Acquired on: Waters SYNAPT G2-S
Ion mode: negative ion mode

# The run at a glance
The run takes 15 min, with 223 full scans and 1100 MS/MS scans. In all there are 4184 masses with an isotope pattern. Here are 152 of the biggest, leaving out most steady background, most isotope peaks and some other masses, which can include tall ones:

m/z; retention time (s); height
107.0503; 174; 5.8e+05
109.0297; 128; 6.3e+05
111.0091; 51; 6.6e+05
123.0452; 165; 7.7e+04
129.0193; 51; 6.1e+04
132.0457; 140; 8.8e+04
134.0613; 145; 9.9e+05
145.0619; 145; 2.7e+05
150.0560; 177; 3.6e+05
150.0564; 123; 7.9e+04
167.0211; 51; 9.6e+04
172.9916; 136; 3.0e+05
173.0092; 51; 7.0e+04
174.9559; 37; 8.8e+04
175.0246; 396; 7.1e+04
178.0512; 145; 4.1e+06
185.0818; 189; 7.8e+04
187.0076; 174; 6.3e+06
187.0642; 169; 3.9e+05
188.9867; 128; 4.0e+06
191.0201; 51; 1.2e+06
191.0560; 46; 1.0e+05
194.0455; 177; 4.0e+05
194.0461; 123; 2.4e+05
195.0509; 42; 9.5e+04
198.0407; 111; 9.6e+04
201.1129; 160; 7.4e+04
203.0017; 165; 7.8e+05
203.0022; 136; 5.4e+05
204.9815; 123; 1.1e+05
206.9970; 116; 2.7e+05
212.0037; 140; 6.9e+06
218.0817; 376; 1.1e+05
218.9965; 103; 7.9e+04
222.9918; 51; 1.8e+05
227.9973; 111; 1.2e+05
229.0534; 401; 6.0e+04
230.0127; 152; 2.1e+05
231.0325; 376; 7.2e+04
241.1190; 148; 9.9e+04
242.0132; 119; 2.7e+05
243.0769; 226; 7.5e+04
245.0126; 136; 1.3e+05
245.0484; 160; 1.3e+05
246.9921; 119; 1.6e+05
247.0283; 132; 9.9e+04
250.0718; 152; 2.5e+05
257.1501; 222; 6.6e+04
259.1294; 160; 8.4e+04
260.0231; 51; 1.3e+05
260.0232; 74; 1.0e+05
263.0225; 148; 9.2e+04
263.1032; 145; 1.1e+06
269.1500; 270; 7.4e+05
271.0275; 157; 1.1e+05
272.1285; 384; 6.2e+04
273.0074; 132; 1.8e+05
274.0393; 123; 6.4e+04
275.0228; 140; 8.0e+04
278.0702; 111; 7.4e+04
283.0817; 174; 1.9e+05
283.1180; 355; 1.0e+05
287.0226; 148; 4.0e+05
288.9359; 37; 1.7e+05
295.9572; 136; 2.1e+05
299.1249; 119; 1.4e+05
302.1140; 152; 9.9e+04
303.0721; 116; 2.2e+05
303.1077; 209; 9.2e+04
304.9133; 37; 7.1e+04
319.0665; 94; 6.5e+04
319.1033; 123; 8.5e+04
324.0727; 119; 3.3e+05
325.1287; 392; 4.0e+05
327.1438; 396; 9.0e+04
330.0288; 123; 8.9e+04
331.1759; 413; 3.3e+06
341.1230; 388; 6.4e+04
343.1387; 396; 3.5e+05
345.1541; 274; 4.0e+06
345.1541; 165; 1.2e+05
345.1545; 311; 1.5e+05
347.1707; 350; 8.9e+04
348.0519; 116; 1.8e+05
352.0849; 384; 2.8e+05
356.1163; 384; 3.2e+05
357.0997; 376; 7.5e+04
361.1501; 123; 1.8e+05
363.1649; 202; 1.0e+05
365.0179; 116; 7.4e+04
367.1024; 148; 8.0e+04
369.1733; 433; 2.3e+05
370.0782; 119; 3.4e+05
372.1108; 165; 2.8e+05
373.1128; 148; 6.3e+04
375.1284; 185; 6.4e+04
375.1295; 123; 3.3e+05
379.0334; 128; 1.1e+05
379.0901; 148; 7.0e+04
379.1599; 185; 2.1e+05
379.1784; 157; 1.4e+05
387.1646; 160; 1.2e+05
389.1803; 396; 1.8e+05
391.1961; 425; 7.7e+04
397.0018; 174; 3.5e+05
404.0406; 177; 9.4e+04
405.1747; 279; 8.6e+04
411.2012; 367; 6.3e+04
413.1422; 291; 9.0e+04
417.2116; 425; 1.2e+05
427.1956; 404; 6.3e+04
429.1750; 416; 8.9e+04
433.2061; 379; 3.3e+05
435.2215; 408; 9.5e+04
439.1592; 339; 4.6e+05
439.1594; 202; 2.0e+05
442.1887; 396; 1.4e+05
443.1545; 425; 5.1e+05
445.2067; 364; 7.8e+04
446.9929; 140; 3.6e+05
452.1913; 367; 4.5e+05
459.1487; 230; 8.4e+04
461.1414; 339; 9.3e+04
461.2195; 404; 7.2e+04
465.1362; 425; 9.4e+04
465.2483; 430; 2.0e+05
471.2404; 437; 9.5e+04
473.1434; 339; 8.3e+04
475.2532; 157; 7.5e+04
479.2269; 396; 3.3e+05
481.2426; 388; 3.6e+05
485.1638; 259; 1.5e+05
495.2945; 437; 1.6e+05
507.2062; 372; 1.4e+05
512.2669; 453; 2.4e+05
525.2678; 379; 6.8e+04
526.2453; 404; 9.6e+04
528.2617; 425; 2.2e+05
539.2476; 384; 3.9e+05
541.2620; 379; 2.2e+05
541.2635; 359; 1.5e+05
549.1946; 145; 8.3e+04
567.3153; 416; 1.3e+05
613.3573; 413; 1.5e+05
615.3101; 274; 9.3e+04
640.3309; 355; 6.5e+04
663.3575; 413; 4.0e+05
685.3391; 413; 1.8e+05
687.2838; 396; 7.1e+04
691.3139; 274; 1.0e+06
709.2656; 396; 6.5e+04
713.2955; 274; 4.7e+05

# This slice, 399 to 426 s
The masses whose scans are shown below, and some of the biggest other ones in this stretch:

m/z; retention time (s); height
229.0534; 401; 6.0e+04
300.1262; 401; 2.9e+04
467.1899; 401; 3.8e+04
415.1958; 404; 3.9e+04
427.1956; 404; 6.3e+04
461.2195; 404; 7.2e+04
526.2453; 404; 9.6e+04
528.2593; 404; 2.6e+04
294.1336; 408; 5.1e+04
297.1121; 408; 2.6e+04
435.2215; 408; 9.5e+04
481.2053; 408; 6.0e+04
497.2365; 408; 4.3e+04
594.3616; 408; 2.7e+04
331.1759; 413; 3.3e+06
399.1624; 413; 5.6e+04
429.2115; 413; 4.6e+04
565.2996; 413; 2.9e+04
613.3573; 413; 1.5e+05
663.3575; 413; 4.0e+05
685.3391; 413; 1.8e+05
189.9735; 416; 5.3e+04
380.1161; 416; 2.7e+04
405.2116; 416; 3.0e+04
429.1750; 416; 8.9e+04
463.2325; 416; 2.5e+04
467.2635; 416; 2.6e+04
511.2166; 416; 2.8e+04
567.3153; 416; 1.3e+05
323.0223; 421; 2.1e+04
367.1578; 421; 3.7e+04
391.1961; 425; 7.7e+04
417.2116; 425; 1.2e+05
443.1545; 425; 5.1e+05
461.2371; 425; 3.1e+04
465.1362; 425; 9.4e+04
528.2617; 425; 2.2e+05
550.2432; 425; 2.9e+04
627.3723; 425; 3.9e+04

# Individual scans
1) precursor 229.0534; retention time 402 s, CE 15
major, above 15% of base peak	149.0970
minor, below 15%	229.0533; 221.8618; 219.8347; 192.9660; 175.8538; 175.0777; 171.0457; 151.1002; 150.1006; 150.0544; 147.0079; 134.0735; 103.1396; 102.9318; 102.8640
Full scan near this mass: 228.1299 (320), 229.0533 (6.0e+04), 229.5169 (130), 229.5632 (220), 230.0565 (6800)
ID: C10H13O4S-; most likely C10H14O4S as [M-H]-. No structure assigned. (p = 0.93). Class: Organic sulfuric acids and derivatives. A better scan would help confirm this.
Candidates for C10H14O4S [M-H]-, with the chance of each: thymol sulfate, Cc1ccc(C(C)C)c(OS(=O)(=O)O)c1: 9%; (2-methyl-5-propan-2-ylphenyl) hydrogen sulfate, Cc1ccc(C(C)C)cc1OS(=O)(=O)O: 8%; none of these: 83%
Fragment ions: 229.0533: C10H13O4S- precursor; 149.0970: C10H13O-

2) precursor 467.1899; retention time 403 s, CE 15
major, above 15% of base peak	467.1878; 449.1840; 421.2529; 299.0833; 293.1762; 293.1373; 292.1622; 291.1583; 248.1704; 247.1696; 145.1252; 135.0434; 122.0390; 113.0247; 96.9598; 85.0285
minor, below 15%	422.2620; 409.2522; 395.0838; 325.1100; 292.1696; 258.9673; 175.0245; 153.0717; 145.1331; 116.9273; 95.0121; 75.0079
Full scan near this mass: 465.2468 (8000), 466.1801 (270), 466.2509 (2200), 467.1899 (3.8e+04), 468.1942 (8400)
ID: Precursor loses C6H8O6 to 291.1583.

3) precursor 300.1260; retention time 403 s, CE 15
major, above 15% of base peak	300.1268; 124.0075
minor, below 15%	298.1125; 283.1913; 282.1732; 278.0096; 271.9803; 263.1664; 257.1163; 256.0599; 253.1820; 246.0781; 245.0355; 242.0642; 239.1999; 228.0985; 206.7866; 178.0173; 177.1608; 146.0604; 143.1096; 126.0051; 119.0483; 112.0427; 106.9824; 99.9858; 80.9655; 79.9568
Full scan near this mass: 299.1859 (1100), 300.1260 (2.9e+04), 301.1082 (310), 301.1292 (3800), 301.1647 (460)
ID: Tentative formulas, best first: C14H22NO4S-, score 0.20.

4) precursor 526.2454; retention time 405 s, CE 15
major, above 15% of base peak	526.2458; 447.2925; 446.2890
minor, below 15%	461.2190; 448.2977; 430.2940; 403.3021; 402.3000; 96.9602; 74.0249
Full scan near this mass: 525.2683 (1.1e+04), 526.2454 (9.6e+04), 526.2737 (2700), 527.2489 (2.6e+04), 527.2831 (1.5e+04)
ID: Tentative composition C26H40NO8S-. (p = 0.54).
Fragment ions: 526.2458: C26H40NO8S- precursor; 446.2890: C26H40NO5-; 96.9602: HO4S-

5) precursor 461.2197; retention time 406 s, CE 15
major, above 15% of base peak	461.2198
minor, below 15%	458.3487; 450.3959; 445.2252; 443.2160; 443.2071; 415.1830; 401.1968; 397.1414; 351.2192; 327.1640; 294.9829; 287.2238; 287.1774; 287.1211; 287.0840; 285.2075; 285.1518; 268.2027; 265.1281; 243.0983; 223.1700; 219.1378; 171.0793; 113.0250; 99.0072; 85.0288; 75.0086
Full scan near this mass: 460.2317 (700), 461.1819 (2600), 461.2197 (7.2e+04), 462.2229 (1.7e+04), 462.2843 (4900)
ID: Ion formula C25H33O8-; adduct and structure open. (p = 0.91).
Fragment ions: 461.2198: C25H33O8- precursor; 443.2071: C25H31O7-; 401.1968: C23H29O6-; 285.1518: C18H21O3-; 265.1281: C11H21O7-; 223.1700: C14H23O2-; 219.1378: C14H19O2-; 113.0250: C5H5O3-; 85.0288: C4H5O2-; 75.0086: C2H3O3-

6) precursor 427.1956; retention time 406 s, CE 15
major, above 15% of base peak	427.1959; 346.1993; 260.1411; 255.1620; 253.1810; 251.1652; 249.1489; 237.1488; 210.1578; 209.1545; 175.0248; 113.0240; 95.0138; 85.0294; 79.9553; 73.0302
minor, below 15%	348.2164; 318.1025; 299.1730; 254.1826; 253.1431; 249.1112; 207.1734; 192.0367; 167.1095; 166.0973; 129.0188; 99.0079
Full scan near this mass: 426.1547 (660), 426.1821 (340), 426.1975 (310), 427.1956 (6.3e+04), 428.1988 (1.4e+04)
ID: Tentative composition C21H31O9-. A better scan would help confirm this. (p = 0.69).
Fragment ions: 427.1959: C21H31O9- precursor; 255.1620: C14H23O4-; 253.1810: C15H25O3-; 253.1431: C14H21O4-; 251.1652: C15H23O3-; 249.1489: C15H21O3-; 237.1488: C14H21O3-; 209.1545: C13H21O2-; 175.0248: C6H7O6-; 129.0188: C5H5O4-; 113.0240: C5H5O3-; 99.0079: C4H3O3-; 95.0138: C5H3O2-; 85.0294: C4H5O2-; 73.0302: C3H5O2-

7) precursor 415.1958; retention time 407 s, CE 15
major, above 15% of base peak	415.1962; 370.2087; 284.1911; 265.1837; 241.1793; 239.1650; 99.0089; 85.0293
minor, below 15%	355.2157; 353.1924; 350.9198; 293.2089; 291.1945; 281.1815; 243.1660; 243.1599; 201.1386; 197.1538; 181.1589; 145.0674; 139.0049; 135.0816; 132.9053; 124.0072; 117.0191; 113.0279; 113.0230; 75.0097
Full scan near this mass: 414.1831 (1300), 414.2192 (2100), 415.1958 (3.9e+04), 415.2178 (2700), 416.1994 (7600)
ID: Tentative composition C20H31O9-. (p = 0.57).
Fragment ions: 415.1962: C20H31O9- precursor; 291.1945: C18H27O3-; 243.1599: C13H23O4-; 241.1793: C14H25O3-; 239.1650: C14H23O3-; 197.1538: C12H21O2-; 181.1589: C12H21O-; 145.0674: C10H9O-; 135.0816: C9H11O-; 117.0191: C4H5O4-; 99.0089: C4H3O3-; 85.0293: C4H5O2-; 75.0097: C2H3O3-

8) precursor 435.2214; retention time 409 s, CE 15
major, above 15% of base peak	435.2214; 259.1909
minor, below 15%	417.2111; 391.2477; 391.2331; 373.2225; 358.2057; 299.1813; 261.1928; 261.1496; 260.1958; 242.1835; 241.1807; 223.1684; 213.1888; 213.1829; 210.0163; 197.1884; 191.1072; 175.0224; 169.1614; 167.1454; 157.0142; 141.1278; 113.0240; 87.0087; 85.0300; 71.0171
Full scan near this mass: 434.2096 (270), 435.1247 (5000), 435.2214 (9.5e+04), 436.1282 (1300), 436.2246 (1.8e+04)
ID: Tentative composition C20H35O10-. Another ion of the same compound would help confirm this. (p = 0.58).
Fragment ions: 435.2214: C20H35O10- precursor; 417.2111: C20H33O9-; 391.2331: C19H35O8-; 259.1909: C14H27O4-; 241.1807: C14H25O3-; 191.1072: C12H15O2-; 141.1278: C9H17O-; 113.0240: C5H5O3-; 85.0300: C4H5O2-

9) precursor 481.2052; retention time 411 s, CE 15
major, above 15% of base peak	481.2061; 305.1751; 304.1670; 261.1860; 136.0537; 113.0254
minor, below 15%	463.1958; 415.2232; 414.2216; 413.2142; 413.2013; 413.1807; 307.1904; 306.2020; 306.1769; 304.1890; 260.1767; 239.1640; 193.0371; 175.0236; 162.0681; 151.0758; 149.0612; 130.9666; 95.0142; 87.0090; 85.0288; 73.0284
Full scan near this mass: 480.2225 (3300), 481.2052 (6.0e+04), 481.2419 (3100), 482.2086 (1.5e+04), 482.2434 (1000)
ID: Tentative composition C24H33O10-. A better scan would help confirm this. (p = 0.80).
Fragment ions: 481.2061: C24H33O10- precursor; 463.1958: C24H31O9-; 413.1807: C20H29O9-; 307.1904: C18H27O4-; 305.1751: C18H25O4-; 261.1860: C17H25O2-; 239.1640: C14H23O3-; 193.0371: C6H9O7-; 175.0236: C6H7O6-; 151.0758: C9H11O2-; 149.0612: C9H9O2-; 113.0254: C5H5O3-; 95.0142: C5H3O2-; 87.0090: C3H3O3-; 85.0288: C4H5O2-; 73.0284: C3H5O2-

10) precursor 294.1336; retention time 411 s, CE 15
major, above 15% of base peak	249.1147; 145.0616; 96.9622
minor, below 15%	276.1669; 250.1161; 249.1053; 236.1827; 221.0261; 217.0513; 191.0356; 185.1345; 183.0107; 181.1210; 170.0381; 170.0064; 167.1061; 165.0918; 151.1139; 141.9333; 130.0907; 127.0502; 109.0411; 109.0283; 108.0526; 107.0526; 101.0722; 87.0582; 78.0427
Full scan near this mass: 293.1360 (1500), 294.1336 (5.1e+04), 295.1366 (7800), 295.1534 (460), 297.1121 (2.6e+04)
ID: No confident match or formula.

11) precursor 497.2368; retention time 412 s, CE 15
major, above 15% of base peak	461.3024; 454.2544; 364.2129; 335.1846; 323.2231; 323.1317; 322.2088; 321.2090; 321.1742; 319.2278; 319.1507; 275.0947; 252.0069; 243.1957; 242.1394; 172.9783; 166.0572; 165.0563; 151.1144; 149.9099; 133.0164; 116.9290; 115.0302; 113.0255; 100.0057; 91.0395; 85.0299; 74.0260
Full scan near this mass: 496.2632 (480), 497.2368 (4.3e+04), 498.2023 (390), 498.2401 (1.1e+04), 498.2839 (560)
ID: Precursor loses C6H10O5 to 335.1846.

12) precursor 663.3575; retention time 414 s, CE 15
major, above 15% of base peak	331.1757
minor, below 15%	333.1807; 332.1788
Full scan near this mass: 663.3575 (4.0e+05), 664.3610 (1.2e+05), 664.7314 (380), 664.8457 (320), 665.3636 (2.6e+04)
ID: Ion formula C32H55O14-; adduct and structure open. Another ion of the same compound would help confirm this. (p = 0.92).
Fragment ions: 331.1757: C16H27O7-

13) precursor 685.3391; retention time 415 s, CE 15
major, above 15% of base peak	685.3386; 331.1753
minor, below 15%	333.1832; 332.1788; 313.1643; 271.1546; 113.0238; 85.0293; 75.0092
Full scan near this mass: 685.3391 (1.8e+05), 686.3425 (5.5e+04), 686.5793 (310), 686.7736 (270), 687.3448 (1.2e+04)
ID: Tentative formulas, best first: C29H53N2O16-, score 0.11.

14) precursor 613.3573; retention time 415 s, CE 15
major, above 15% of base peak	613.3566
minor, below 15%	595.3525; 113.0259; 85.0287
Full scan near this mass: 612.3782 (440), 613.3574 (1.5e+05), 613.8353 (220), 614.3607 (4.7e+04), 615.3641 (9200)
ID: Tentative composition C32H53O11-. (p = 0.59).
Fragment ions: 613.3566: C32H53O11- precursor; 595.3525: C32H51O10-; 113.0259: C5H5O3-; 85.0287: C4H5O2-

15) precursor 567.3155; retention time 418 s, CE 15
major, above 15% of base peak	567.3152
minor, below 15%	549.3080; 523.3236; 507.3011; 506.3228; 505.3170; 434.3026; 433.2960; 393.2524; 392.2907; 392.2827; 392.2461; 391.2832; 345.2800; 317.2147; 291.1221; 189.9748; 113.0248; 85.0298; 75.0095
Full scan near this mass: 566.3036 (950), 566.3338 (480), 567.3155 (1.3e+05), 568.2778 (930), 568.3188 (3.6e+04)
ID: Tentatively deoxycholic acid 3-glucuronide, CC(CCC(=O)O)C1CCC2C3CCC4CC(OC5OC(C(=O)O)C(O)C(O)C5O)CCC4(C)C3CC(O)C12C or a related isomer (C30H48O10, [M-H]-). (p = 0.62).
Candidates for C30H48O10 [M-H]-, with the chance of each: deoxycholic acid 3-glucuronide, CC(CCC(=O)O)C1CCC2C3CCC4CC(OC5OC(C(=O)O)C(O)C(O)C5O)CCC4(C)C3CC(O)C12C: 48%; hyodeoxycholate 6-O-(beta-glucuronate), CC(CCC(=O)O)C1CCC2C3CC(OC4OC(C(=O)O)C(O)C(O)C4O)C4CC(O)CCC4(C)C3CCC12C: 6%; none of these: 46%
Fragment ions: 567.3152: C30H47O10- precursor; 549.3080: C30H45O9-; 523.3236: C29H47O8-; 507.3011: C28H43O8-; 505.3170: C29H45O7-; 433.2960: C26H41O5-; 391.2832: C24H39O4-; 345.2800: C23H37O2-; 317.2147: C20H29O3-; 291.1221: C16H19O5-; 113.0248: C5H5O3-; 85.0298: C4H5O2-; 75.0095: C2H3O3-

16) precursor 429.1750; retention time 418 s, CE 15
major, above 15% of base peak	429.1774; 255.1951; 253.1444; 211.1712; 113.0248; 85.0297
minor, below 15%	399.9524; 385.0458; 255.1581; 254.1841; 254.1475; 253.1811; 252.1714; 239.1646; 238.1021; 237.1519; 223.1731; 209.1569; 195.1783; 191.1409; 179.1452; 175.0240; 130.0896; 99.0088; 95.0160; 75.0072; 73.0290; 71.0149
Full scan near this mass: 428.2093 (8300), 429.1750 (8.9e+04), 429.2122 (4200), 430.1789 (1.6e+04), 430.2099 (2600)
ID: Precursor loses C6H8O6 to 253.1444.

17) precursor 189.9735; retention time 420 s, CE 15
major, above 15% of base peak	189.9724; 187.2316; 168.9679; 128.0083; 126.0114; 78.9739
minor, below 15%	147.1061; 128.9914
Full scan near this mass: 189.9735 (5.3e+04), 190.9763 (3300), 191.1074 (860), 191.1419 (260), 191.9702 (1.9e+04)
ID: Ion formula C6H5ClNO2S-; adduct and structure open. A better scan would help confirm this.

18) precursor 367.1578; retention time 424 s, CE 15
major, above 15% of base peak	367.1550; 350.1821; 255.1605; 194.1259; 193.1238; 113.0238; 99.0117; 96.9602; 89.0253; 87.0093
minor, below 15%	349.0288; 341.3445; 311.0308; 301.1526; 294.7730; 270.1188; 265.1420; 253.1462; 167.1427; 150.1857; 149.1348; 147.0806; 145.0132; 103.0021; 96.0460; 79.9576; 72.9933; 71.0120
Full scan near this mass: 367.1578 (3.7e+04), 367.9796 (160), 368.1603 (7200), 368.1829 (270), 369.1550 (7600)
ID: [M-H]- of C19H28O5S; best candidate, uncertain: dehydroepiandrosterone sulfate, CC12CCC3C(CC=C4CC(OS(=O)(=O)O)CCC43C)C1CCC2=O. (p = 0.56).
Candidates for C19H28O5S [M-H]-, with the chance of each: dehydroepiandrosterone sulfate, CC12CCC3C(CC=C4CC(OS(=O)(=O)O)CCC43C)C1CCC2=O: 56%; none of these: 44%
Fragment ions: 367.1550: C19H27O5S- precursor; 255.1605: C14H23O4-; 193.1238: C12H17O2-; 149.1348: C11H17-; 147.0806: C10H11O-; 113.0238: C5H5O3-; 96.9602: HO4S-; 89.0253: C3H5O3-; 87.0093: C3H3O3-; 72.9933: C2HO3-

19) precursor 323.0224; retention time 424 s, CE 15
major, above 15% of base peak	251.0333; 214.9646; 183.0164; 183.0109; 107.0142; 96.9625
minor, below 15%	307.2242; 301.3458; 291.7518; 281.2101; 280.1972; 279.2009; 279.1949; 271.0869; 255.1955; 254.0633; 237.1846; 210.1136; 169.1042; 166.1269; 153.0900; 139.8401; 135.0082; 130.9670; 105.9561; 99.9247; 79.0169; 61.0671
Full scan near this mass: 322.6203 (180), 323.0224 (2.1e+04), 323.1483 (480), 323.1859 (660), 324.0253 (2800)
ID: Tentative composition C14H11O7S-. Some main peaks are unassigned, so the spectrum may be mixed.

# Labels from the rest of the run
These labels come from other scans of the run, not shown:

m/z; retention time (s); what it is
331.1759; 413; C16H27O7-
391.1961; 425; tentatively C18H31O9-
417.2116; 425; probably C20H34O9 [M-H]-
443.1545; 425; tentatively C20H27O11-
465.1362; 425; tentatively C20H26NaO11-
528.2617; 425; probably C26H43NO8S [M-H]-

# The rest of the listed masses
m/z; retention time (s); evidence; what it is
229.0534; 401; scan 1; probably C10H14O4S [M-H]-
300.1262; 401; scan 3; not assigned
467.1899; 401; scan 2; not assigned
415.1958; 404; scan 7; tentatively C20H31O9-
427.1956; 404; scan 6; tentatively C21H31O9-
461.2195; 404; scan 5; C25H33O8-
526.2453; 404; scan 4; tentatively C26H40NO8S-
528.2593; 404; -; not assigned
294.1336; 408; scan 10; not assigned
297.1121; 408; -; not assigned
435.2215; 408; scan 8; tentatively C20H35O10-
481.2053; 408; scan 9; tentatively C24H33O10-
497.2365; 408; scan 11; not assigned
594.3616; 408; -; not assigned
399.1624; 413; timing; probably [M-H+HCOONa]- of the molecule that gives 331.1759 (C16H28O7)
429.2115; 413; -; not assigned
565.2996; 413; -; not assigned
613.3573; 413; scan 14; tentatively C32H53O11-
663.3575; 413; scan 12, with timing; probably [2M-H]- of the molecule that gives 331.1759 (C16H28O7)
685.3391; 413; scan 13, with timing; probably [2M+Na-2H]- of the molecule that gives 331.1759 (C16H28O7)
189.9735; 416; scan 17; probably C6H5ClNO2S-
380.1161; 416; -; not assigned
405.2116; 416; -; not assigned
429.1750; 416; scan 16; not assigned
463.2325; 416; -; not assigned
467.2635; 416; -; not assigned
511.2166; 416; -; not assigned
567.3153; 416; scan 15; tentatively deoxycholic acid 3-glucuronide or an isomer, C30H48O10 [M-H]-
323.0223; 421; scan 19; tentatively C14H11O7S- (the spectrum may be mixed)
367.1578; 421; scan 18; tentatively dehydroepiandrosterone sulfate, C19H28O5S [M-H]-
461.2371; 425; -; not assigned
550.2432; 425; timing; probably [M+Na-2H]- of the molecule that gives 528.2617 (C26H43NO8S)
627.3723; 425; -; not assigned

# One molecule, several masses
- At 413 s, 4 masses probably come from one molecule, C16H28O7: 331.1759 [M-H]-, 399.1624 [M-H+HCOONa]-, 663.3575 [2M-H]- and 685.3391 [2M+Na-2H]-.
- At 425 s, 2 masses probably come from one molecule, C26H43NO8S: 528.2617 [M-H]- and 550.2432 [M+Na-2H]-.